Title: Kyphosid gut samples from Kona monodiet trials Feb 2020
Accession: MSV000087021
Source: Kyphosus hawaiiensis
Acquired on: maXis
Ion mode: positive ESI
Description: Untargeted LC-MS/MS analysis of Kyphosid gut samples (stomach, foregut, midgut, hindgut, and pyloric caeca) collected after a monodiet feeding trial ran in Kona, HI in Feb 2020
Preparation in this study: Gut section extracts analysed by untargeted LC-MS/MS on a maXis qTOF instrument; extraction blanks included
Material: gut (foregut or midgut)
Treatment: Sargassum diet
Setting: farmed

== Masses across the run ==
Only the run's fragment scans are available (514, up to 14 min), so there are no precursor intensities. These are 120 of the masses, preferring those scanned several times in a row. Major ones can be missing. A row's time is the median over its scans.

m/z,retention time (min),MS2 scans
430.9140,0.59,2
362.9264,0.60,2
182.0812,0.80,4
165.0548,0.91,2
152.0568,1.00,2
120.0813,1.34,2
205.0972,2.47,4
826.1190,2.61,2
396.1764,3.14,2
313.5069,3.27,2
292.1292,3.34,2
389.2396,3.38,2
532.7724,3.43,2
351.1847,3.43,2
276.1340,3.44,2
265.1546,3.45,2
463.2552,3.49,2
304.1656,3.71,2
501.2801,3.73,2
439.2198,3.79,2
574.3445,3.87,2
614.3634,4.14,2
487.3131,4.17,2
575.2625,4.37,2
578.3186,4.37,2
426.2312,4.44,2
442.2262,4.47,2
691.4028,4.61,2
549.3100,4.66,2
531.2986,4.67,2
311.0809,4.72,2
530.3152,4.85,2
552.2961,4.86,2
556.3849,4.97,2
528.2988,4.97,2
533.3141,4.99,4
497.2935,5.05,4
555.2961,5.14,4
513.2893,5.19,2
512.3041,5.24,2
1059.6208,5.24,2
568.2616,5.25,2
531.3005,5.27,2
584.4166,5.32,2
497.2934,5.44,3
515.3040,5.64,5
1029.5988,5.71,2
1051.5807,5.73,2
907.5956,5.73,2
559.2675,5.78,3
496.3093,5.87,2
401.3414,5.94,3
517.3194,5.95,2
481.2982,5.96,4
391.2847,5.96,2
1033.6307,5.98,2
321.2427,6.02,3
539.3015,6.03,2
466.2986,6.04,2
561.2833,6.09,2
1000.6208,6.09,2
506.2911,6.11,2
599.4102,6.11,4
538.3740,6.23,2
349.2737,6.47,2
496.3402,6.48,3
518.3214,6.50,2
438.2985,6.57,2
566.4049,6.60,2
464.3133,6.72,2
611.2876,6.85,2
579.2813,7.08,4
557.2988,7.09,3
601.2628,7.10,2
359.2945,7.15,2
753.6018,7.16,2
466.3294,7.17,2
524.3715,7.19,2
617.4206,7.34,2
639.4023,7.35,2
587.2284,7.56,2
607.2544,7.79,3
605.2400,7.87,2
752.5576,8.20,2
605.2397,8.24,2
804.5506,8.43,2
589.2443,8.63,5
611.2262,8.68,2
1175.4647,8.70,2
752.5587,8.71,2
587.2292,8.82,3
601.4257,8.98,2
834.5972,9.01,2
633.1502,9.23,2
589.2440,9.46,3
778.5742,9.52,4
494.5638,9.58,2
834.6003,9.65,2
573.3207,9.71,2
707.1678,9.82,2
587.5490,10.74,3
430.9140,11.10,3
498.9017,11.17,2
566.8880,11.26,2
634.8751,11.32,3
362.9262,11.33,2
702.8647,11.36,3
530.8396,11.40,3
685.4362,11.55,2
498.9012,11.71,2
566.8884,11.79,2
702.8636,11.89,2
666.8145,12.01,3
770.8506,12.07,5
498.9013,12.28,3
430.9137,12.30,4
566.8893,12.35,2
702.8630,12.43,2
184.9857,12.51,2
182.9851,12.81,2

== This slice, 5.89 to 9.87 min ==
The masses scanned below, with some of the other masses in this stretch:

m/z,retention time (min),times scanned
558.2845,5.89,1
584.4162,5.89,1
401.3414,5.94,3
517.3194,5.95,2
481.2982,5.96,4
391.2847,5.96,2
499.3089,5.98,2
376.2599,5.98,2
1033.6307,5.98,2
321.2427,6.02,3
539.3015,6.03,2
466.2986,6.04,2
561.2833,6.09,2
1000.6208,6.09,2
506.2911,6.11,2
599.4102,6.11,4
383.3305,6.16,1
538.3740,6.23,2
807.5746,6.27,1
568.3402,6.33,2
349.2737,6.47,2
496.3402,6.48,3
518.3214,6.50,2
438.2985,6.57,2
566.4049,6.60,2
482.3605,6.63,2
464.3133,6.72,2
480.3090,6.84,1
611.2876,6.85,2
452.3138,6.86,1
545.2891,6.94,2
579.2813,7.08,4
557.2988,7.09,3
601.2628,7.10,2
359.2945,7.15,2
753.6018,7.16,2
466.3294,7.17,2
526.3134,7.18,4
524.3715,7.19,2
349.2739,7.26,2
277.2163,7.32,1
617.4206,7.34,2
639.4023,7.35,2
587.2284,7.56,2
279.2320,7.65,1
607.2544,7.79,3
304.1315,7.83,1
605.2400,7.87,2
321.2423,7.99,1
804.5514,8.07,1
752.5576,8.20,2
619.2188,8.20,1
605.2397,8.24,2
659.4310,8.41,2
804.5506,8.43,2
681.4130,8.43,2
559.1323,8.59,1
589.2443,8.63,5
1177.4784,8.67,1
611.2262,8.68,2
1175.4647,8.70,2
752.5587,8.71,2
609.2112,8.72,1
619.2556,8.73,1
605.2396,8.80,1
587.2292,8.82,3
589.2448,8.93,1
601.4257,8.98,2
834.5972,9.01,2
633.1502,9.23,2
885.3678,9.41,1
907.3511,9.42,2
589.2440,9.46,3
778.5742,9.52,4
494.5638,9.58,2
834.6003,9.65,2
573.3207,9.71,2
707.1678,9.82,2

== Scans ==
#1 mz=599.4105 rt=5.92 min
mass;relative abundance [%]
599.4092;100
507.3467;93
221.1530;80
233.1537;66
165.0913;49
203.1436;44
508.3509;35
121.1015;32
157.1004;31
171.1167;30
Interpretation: Ion formula C40H55O4+; adduct and structure open. Estimated probability 0.99.
Annotated peaks:
- 121.1015 C9H13+
- 157.1004 C12H13+
- 165.0913 C10H13O2+
- 171.1167 C13H15+
- 203.1436 C14H19O+
- 221.1530 C14H21O2+
- 233.1537 C15H21O2+
- 507.3467 C33H47O4+ (C7H8 lost)
- 599.4092 C40H55O4+ (precursor)

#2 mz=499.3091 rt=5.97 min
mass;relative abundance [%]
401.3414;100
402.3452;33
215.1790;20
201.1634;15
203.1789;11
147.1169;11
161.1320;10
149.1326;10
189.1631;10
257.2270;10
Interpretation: Ion formula C27H47O6S+; adduct and structure open. Estimated probability 0.97. Class: Steroids and steroid derivatives.
Annotated peaks:
- 147.1169 C11H15+
- 149.1326 C11H17+
- 161.1320 C12H17+
- 189.1631 C14H21+
- 201.1634 C15H21+
- 203.1789 C15H23+
- 215.1790 C16H23+
- 257.2270 C19H29+
- 401.3414 C27H45O2+ (H2O4S lost)

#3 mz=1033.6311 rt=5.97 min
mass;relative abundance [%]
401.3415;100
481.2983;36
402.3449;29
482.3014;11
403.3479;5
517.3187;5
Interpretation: Best ion formula, uncertain: C54H97O14S2+. Estimated probability 0.74.
Annotated peaks:
- 401.3415 C27H45O2+
- 481.2983 C27H45O5S+

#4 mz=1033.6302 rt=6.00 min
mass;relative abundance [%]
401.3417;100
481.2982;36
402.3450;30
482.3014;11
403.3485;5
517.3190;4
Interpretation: Best ion formula, uncertain: C54H97O14S2+. Estimated probability 0.74.
Annotated peaks:
- 401.3417 C27H45O2+
- 481.2982 C27H45O5S+

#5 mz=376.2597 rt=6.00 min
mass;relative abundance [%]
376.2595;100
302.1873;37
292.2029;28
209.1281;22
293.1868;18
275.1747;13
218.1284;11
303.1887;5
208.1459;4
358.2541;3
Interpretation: Likely CC(C)(C)C(=O)Nc1cc(NC(=O)C(C)(C)C)cc(NC(=O)C(C)(C)C)c1 (C21H33N3O3, [M+H]+). Estimated probability 0.71. Class: Benzene and substituted derivatives.
Annotated peaks:
- 208.1459 C13H20O2+•
- 209.1281 C11H17N2O2+ (C10H17NO lost)
- 218.1284 C12H16N3O+ (C9H18O2 lost)
- 292.2029 C16H26N3O2+ (C5H8O lost)
- 293.1868 C16H25N2O3+ (C5H9N lost)
- 302.1873 C17H24N3O2+ (C4H10O lost)
- 376.2595 C21H34N3O3+ (precursor)
Possible structures for C21H33N3O3 [M+H]+ (probability):
- CC(C)(C)C(=O)Nc1cc(NC(=O)C(C)(C)C)cc(NC(=O)C(C)(C)C)c1, p=0.71
- none of these, p=0.29

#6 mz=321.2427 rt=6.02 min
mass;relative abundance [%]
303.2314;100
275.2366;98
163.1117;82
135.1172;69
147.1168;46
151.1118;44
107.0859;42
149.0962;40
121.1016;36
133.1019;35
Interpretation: [M+H]+ of C20H32O3; a weak lead is 12,15-Epoxy-13,14-dimethyloctadeca-12,14,16-trienoic acid, CC=Cc1oc(CCCCCCCCCCC(=O)O)c(C)c1C or something close to it. Estimated probability 0.56.
Annotated peaks:
- 107.0859 C8H11+
- 121.1016 C9H13+
- 133.1019 C10H13+ (C10H20O3 lost)
- 135.1172 C10H15+ (C10H18O3 lost)
- 147.1168 C11H15+ (C9H18O3 lost)
- 149.0962 C10H13O+ (C10H20O2 lost)
- 151.1118 C10H15O+ (C10H18O2 lost)
- 163.1117 C11H15O+ (C9H18O2 lost)
- 275.2366 C19H31O+ (CH2O2 lost)
- 303.2314 C20H31O2+ (H2O lost)

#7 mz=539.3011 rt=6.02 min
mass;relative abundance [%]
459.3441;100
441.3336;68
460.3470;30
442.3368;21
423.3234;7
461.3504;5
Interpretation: Likely formula C27H48O7S ([M+Na]+, ion C27H48NaO7S+). A better scan would help confirm this. Estimated probability 0.91.
Annotated peaks:
- 441.3336 C27H46NaO3+ (H2O4S lost)
- 459.3441 C27H48NaO4+ (SO3 lost)

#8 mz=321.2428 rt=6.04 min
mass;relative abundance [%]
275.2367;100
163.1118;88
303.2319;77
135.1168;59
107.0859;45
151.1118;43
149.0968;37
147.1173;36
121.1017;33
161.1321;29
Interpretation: [M+H]+ of C20H32O3; a weak lead is 12,15-Epoxy-13,14-dimethyloctadeca-12,14,16-trienoic acid, CC=Cc1oc(CCCCCCCCCCC(=O)O)c(C)c1C or something close to it. Estimated probability 0.56.
Annotated peaks:
- 107.0859 C8H11+
- 121.1017 C9H13+
- 135.1168 C10H15+ (C10H18O3 lost)
- 147.1173 C11H15+ (C9H18O3 lost)
- 149.0968 C10H13O+ (C10H20O2 lost)
- 151.1118 C10H15O+ (C10H18O2 lost)
- 161.1321 C12H17+ (C8H16O3 lost)
- 163.1118 C11H15O+ (C9H18O2 lost)
- 275.2367 C19H31O+ (CH2O2 lost)
- 303.2319 C20H31O2+ (H2O lost)

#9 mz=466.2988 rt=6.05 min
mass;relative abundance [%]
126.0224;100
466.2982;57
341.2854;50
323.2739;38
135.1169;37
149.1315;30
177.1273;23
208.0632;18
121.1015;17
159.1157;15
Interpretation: Ion formula C26H44NO4S+; adduct and structure open. Estimated probability 1.00.
Annotated peaks:
- 121.1015 C9H13+
- 126.0224 C2H8NO3S+
- 135.1169 C10H15+
- 177.1273 C12H17O+
- 208.0632 C7H14NO4S+
- 323.2739 C24H35+
- 466.2982 C26H44NO4S+ (precursor)

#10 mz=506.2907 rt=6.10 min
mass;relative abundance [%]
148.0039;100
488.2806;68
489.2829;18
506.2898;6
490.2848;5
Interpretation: Likely formula C26H45NO5S ([M+Na]+, ion C26H45NNaO5S+). Estimated probability 1.00. Class: Steroids and steroid derivatives.
Annotated peaks:
- 488.2806 C26H43NNaO4S+ (H2O lost)
- 506.2898 C26H45NNaO5S+ (precursor)
Possible structures for C26H45NO5S [M+Na]+ (probability):
- CC(CCC(=O)NCCS(=O)(=O)O)C1CCC2C3C(O)CC4CCCCC4(C)C3CCC12C, p=0.08
- CC(CCC(=O)NCCS(=O)(=O)O)C1CCC2C3CCC4CC(O)CCC4(C)C3CC(C)C12, p=0.04
- none of these, p=0.88

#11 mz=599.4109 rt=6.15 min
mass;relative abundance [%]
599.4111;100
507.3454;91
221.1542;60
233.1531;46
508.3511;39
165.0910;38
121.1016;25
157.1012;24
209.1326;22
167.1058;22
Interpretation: Ion formula C40H55O4+; adduct and structure open. Estimated probability 0.99. Class: Prenol lipids.
Annotated peaks:
- 121.1016 C9H13+
- 157.1012 C12H13+
- 165.0910 C10H13O2+
- 209.1326 C16H17+
- 221.1542 C14H21O2+
- 233.1531 C15H21O2+
- 599.4111 C40H55O4+ (precursor)

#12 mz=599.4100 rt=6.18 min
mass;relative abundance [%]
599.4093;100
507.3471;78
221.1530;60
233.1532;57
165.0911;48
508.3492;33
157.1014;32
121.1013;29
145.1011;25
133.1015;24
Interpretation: Ion formula C40H55O4+; adduct and structure open. Estimated probability 0.99.
Annotated peaks:
- 121.1013 C9H13+
- 133.1015 C10H13+
- 145.1011 C11H13+
- 157.1014 C12H13+
- 165.0911 C10H13O2+
- 221.1530 C14H21O2+
- 233.1532 C15H21O2+
- 507.3471 C33H47O4+ (C7H8 lost)
- 599.4093 C40H55O4+ (precursor)

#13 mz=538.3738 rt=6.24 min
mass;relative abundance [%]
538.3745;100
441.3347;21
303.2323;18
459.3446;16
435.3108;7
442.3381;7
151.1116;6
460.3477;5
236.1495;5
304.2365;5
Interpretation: By mass alone: 151.1116 C10H15O+. No confident formula. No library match.

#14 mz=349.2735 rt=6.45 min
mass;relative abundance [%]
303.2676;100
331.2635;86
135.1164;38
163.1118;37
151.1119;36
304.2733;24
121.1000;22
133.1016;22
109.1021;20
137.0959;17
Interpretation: Ion formula C22H37O3+; adduct and structure open. Estimated probability 1.00.
Annotated peaks:
- 109.1021 C8H13+
- 133.1016 C10H13+
- 135.1164 C10H15+
- 137.0959 C9H13O+
- 151.1119 C10H15O+ (C12H22O2 lost)
- 163.1118 C11H15O+ (C11H22O2 lost)
- 331.2635 C22H35O2+ (H2O lost)
Possible structures for C22H36O3 [M+H]+ (probability):
- CC=Cc1oc(CCCCCCCCCCCCC(=O)O)c(C)c1C (in silico), p=0.06
- CCCC=Cc1oc(CCCCCCCCCCC(=O)O)c(C)c1C, p=0.06
- none of these, p=0.88

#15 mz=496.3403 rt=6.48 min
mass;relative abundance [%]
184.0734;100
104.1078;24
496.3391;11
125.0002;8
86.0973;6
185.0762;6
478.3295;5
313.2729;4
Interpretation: Lipid: LPC 16:0 (C24H50NO7P, [M+H]+). The spectrum gives chain length, not branching or attachment site.
Annotated peaks:
- 86.0973 C5H12N+
- 104.1078 C5H14NO+
- 125.0002 C2H6O4P+
- 184.0734 C5H15NO4P+
- 478.3295 C24H49NO6P+ (H2O lost)
- 496.3391 C24H51NO7P+ (precursor)

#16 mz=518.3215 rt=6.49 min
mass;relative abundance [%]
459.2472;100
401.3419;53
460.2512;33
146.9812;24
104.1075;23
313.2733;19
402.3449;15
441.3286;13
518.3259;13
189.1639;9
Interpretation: Elutes with scan 15, and together they fit one molecule, C24H50NO7P, as [M+H]+ there and [M+Na]+ here. That would make the ion C24H50NNaO7P+.

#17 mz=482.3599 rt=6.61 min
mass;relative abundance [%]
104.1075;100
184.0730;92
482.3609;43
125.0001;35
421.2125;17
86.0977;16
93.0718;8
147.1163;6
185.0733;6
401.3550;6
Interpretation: Likely the lipid LPC O-16:0 (C24H52NO6P, [M+H]+). Estimated probability 0.72.
Annotated peaks:
- 104.1075 C5H14NO+
- 125.0001 C2H6O4P+
- 147.1163 C11H15+
- 184.0730 C5H15NO4P+
- 482.3609 C24H53NO6P+ (precursor)

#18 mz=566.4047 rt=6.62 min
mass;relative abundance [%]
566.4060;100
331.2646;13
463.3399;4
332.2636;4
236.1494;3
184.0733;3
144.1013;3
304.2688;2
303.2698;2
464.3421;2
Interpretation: No confident formula. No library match.

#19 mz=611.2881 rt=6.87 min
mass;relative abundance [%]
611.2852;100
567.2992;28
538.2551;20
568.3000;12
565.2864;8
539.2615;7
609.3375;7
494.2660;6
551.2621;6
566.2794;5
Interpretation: Ion formula C35H39N4O6+; adduct and structure open. A better scan would help confirm this.

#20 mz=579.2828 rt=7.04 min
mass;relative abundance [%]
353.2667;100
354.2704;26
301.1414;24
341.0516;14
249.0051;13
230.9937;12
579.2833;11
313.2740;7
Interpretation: A weak lead: SQMG 16:0, C25H48O11S, [M+Na]+. A better scan would help confirm this. Estimated probability 0.69.
Annotated peaks:
- 230.9937 C6H8NaO6S+
- 249.0051 C6H10NaO7S+
- 313.2740 C19H37O3+
- 341.0516 C9H18NaO10S+
- 353.2667 C19H38NaO4+
- 579.2833 C25H48NaO11S+ (precursor)

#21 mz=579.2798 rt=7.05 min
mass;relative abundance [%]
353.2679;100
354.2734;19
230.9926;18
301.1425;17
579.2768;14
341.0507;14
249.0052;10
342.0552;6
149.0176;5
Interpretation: Ion formula C25H48NaO11S+; adduct and structure open.

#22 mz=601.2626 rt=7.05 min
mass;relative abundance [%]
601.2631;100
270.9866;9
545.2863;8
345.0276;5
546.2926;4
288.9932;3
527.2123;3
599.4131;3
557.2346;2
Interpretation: Elutes with scan 20, and together they fit one molecule, C25H48O11S, as [M+Na]+ there and [M+2Na-H]+ here. Going by this scan only: Best ion formula, uncertain: C30H42NaO11+. A better scan would help confirm this.

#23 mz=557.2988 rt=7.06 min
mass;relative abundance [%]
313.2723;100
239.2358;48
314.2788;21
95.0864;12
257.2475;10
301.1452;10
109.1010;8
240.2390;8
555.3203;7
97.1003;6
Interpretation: Appears at about the same time as scan 20, and the two masses fit one molecule, C25H48O11S, as [M+Na]+ there and [M+H]+ here. That would make the ion C25H49O11S+.

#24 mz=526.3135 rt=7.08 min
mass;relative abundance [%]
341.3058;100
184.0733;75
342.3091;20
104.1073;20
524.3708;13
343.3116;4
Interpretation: A weak lead: LPS 18:0, C24H48NO9P, [M+H]+. Estimated probability 0.57.
Annotated peaks:
- 104.1073 C5H14NO+
- 184.0733 C5H15NO4P+
- 341.3058 C21H41O3+ (C3H8NO6P lost)

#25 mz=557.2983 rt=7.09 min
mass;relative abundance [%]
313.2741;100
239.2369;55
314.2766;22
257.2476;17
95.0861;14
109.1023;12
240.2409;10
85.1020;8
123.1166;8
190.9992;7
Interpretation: Comes out with scan 20, and the two masses fit one molecule, C25H48O11S, as [M+Na]+ there and [M+H]+ here. A weak lead: SQMG 16:0, C25H48O11S, [M+H]+. Estimated probability 0.66.
Annotated peaks:
- 85.1020 C6H13+
- 95.0861 C7H11+
- 109.1023 C8H13+
- 123.1166 C9H15+
- 239.2369 C16H31O+
- 257.2476 C16H33O2+
- 313.2741 C19H37O3+

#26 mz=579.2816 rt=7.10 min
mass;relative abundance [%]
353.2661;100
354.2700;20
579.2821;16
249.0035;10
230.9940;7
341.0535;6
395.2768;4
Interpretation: Likely the lipid SQMG 16:0 (C25H48O11S, [M+Na]+). Estimated probability 0.75.
Annotated peaks:
- 230.9940 C6H8NaO6S+
- 341.0535 C11H17O10S+
- 353.2661 C19H38NaO4+
- 395.2768 C21H40NaO5+ (C4H8O6S lost)
- 579.2821 C25H48NaO11S+ (precursor)

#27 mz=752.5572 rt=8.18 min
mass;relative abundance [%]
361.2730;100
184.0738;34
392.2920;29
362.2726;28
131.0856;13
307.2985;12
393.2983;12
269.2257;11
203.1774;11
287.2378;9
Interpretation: Ion formula C43H79NO7P+; adduct and structure open.

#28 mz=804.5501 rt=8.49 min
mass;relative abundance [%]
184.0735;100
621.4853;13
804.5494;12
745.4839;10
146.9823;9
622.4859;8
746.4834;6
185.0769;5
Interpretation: Best ion formula, uncertain: C44H80NNaO8P+. A better scan would help confirm this. Estimated probability 0.87.
Annotated peaks:
- 146.9823 C2H5NaO4P+
- 804.5494 C44H80NNaO8P+ (precursor)

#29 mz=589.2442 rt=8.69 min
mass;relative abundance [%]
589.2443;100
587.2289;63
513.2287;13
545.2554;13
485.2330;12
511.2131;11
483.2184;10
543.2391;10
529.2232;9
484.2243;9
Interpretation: Best ion formula, uncertain: C35H33N4O5+. Estimated probability 0.58.
Annotated peaks:
- 484.2243 C29H30N3O4+ (C6H3NO lost)
- 511.2131 C33H27N4O2+ (C2H6O3 lost)
- 513.2287 C33H29N4O2+ (C2H4O3 lost)
- 529.2232 C33H29N4O3+ (C2H4O2 lost)
- 543.2391 C34H31N4O3+ (CH2O2 lost)
- 545.2554 C34H33N4O3+ (CO2 lost)
- 589.2443 C35H33N4O5+ (precursor)
Possible structures for C35H32N4O5 [M+H]+ (probability):
- C=Cc1c(C)c2cc3nc(c4c5[nH]c(cc6nc(cc1[nH]2)C(C)=C6CC)c(C)c5C(=O)C4C(=O)OC)C(C=CC(=O)O)=C3C, p=0.47
- none of these, p=0.53

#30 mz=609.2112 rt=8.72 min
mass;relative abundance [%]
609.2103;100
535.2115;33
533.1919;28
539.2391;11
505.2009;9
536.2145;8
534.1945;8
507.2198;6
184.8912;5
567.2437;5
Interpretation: Neutral losses: C2H2O3 to 535.2115. No confident formula. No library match.

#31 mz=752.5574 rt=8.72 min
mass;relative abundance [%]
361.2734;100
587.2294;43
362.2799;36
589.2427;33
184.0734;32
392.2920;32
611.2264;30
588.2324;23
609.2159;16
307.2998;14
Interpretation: Best ion formula, uncertain: C43H79NO7P+.

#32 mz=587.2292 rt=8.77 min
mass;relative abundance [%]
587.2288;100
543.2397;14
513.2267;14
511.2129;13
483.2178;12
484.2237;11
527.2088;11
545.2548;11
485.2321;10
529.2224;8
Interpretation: Neutral losses: CO2 to 543.2397, C2H4O2 to 527.2088. No confident formula. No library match.

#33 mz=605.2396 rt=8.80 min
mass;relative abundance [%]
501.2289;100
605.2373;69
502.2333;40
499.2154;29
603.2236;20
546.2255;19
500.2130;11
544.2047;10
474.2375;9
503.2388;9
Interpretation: Best ion formula, uncertain: C35H33N4O6+. Estimated probability 0.54.
Annotated peaks:
- 499.2154 C34H29NO3+•
- 546.2255 C33H30N4O4+•
- 605.2373 C35H33N4O6+ (precursor)
Possible structures for C35H32N4O6 [M+H]+ (probability):
- C=Cc1c(C)c2cc3nc(c4c5[nH]c(cc6nc(cc1[nH]2)C(C)=C6CC)c(C)c5C(=O)C4(O)C(=O)OC)C(C=CC(=O)O)=C3C, p=0.42
- none of these, p=0.58

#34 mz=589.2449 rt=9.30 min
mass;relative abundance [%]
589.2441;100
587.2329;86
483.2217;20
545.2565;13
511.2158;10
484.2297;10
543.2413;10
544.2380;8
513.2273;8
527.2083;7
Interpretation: Best ion formula, uncertain: C35H33N4O5+.

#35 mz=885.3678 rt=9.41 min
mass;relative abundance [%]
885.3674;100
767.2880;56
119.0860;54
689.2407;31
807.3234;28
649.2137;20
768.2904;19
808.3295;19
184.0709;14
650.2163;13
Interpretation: Best ion formula, uncertain: C53H59O8P2+.

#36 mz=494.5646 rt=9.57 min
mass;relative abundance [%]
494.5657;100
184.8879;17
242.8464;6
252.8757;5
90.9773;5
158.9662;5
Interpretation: Likely inorganic or metal-containing ion. Estimated probability 0.65.

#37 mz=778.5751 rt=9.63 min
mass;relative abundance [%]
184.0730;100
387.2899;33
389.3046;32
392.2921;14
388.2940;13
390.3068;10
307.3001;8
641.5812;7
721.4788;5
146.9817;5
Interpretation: Best ion formula, uncertain: C45H81NO7P+.
Annotated peaks:
- 184.0730 C5H15NO4P+
- 307.3001 C21H39O+
- 387.2899 C25H39O3+
- 389.3046 C25H41O3+
- 392.2921 C20H43NO4P+

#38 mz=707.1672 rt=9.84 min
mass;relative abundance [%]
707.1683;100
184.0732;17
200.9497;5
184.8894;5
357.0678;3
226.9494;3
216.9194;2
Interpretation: Likely siloxane background ion. A better scan would help confirm this. Estimated probability 0.92.

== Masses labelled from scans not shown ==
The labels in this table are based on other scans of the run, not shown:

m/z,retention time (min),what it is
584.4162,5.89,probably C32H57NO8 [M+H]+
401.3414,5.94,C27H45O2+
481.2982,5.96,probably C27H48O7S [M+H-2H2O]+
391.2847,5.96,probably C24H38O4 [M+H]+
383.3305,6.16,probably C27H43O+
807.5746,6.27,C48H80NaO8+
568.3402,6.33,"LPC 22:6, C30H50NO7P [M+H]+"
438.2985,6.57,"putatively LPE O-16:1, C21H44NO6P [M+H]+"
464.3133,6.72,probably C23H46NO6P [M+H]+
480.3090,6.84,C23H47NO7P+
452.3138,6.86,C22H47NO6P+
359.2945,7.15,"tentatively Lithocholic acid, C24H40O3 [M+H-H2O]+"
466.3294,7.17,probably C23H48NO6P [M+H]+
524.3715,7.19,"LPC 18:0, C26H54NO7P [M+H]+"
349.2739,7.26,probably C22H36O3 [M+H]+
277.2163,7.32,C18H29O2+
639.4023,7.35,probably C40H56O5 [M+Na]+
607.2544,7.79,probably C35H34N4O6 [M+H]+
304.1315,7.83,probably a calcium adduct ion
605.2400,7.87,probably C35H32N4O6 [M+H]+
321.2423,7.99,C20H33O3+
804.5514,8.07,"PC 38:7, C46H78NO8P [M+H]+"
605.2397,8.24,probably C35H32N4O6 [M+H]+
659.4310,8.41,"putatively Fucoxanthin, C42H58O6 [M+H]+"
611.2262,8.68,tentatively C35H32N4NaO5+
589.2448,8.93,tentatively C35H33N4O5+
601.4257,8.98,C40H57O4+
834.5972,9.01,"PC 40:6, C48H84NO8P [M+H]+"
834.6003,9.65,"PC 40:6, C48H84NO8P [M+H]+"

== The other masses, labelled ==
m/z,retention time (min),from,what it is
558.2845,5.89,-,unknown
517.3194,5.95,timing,probably [M+H]+ of the molecule that gives 539.3015 (C27H48O7S)
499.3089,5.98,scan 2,C27H47O6S+
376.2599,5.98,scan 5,"likely CC(C)(C)C(=O)Nc1cc(NC(=O)C(C)(C)C)cc(NC(=O)C(C)(C)C)c1, C21H33N3O3 [M+H]+, usually a lab contaminant"
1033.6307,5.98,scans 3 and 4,tentatively C54H97O14S2+
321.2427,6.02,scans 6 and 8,"tentatively 12,15-Epoxy-13,14-dimethyloctadeca-12,14,16-trienoic acid or an isomer, C20H32O3 [M+H]+"
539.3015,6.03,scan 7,probably C27H48O7S [M+Na]+
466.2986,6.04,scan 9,C26H44NO4S+
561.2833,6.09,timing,probably [M+2Na-H]+ of the molecule that gives 539.3015 (C27H48O7S)
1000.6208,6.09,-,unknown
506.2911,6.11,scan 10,probably C26H45NO5S [M+Na]+
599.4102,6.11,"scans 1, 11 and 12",C40H55O4+
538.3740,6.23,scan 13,unknown
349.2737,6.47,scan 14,C22H37O3+
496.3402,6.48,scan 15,"LPC 16:0, C24H50NO7P [M+H]+"
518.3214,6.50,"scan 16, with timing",probably [M+Na]+ of the molecule that gives 496.3402 (LPC 16:0)
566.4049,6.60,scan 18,unknown
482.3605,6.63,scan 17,"likely LPC O-16:0, C24H52NO6P [M+H]+"
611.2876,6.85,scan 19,probably C35H39N4O6+
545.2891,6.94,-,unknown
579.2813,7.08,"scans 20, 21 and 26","likely SQMG 16:0, C25H48O11S [M+Na]+"
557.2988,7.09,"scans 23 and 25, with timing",probably [M+H]+ of the molecule that gives 579.2813 (likely SQMG 16:0)
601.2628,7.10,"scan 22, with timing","tentatively C30H42NaO11+, though it may just be [M+2Na-H]+ of the molecule that gives 579.2813 (likely SQMG 16:0)"
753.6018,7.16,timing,probably [2M+H]+ of the molecule that gives 359.2945 (tentatively Lithocholic acid)
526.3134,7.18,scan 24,"tentatively LPS 18:0, C24H48NO9P [M+H]+"
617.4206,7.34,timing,probably [M+H]+ of the molecule that gives 639.4023 (C40H56O5)
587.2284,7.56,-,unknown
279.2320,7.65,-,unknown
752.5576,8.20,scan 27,probably C43H79NO7P+
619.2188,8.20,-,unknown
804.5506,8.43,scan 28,tentatively C44H80NNaO8P+
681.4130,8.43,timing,probably [M+Na]+ of the molecule that gives 659.4310 (putatively Fucoxanthin)
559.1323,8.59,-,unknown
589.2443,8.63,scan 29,tentatively C35H33N4O5+
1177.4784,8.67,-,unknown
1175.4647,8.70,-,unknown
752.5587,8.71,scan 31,tentatively C43H79NO7P+
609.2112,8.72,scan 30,unknown
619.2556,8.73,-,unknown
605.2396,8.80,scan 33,tentatively C35H33N4O6+
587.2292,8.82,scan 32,unknown
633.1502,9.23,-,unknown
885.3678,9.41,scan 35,tentatively C53H59O8P2+
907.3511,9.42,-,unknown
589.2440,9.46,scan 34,tentatively C35H33N4O5+
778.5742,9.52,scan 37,tentatively C45H81NO7P+
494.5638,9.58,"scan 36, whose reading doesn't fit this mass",unknown
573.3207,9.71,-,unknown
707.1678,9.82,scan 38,probably a siloxane background ion

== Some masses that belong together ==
- At 6.03 min, 3 masses probably come from one molecule, C27H48O7S: 539.3015 [M+Na]+, 517.3194 [M+H]+ and 561.2833 [M+2Na-H]+.
- At 6.48 min, 2 masses probably come from one molecule, LPC 16:0 (C24H50NO7P): 496.3402 [M+H]+ and 518.3214 [M+Na]+.
- At 7.08 min, 2 masses probably come from one molecule, likely SQMG 16:0 (C25H48O11S): 579.2813 [M+Na]+ and 557.2988 [M+H]+.
- At 7.15 min, 2 masses probably come from one molecule, tentatively Lithocholic acid (C24H40O3): 359.2945 [M+H-H2O]+ and 753.6018 [2M+H]+.
- At 7.35 min, 2 masses probably come from one molecule, C40H56O5: 639.4023 [M+Na]+ and 617.4206 [M+H]+.
- At 8.41 min, 2 masses probably come from one molecule, putatively Fucoxanthin (C42H58O6): 659.4310 [M+H]+ and 681.4130 [M+Na]+.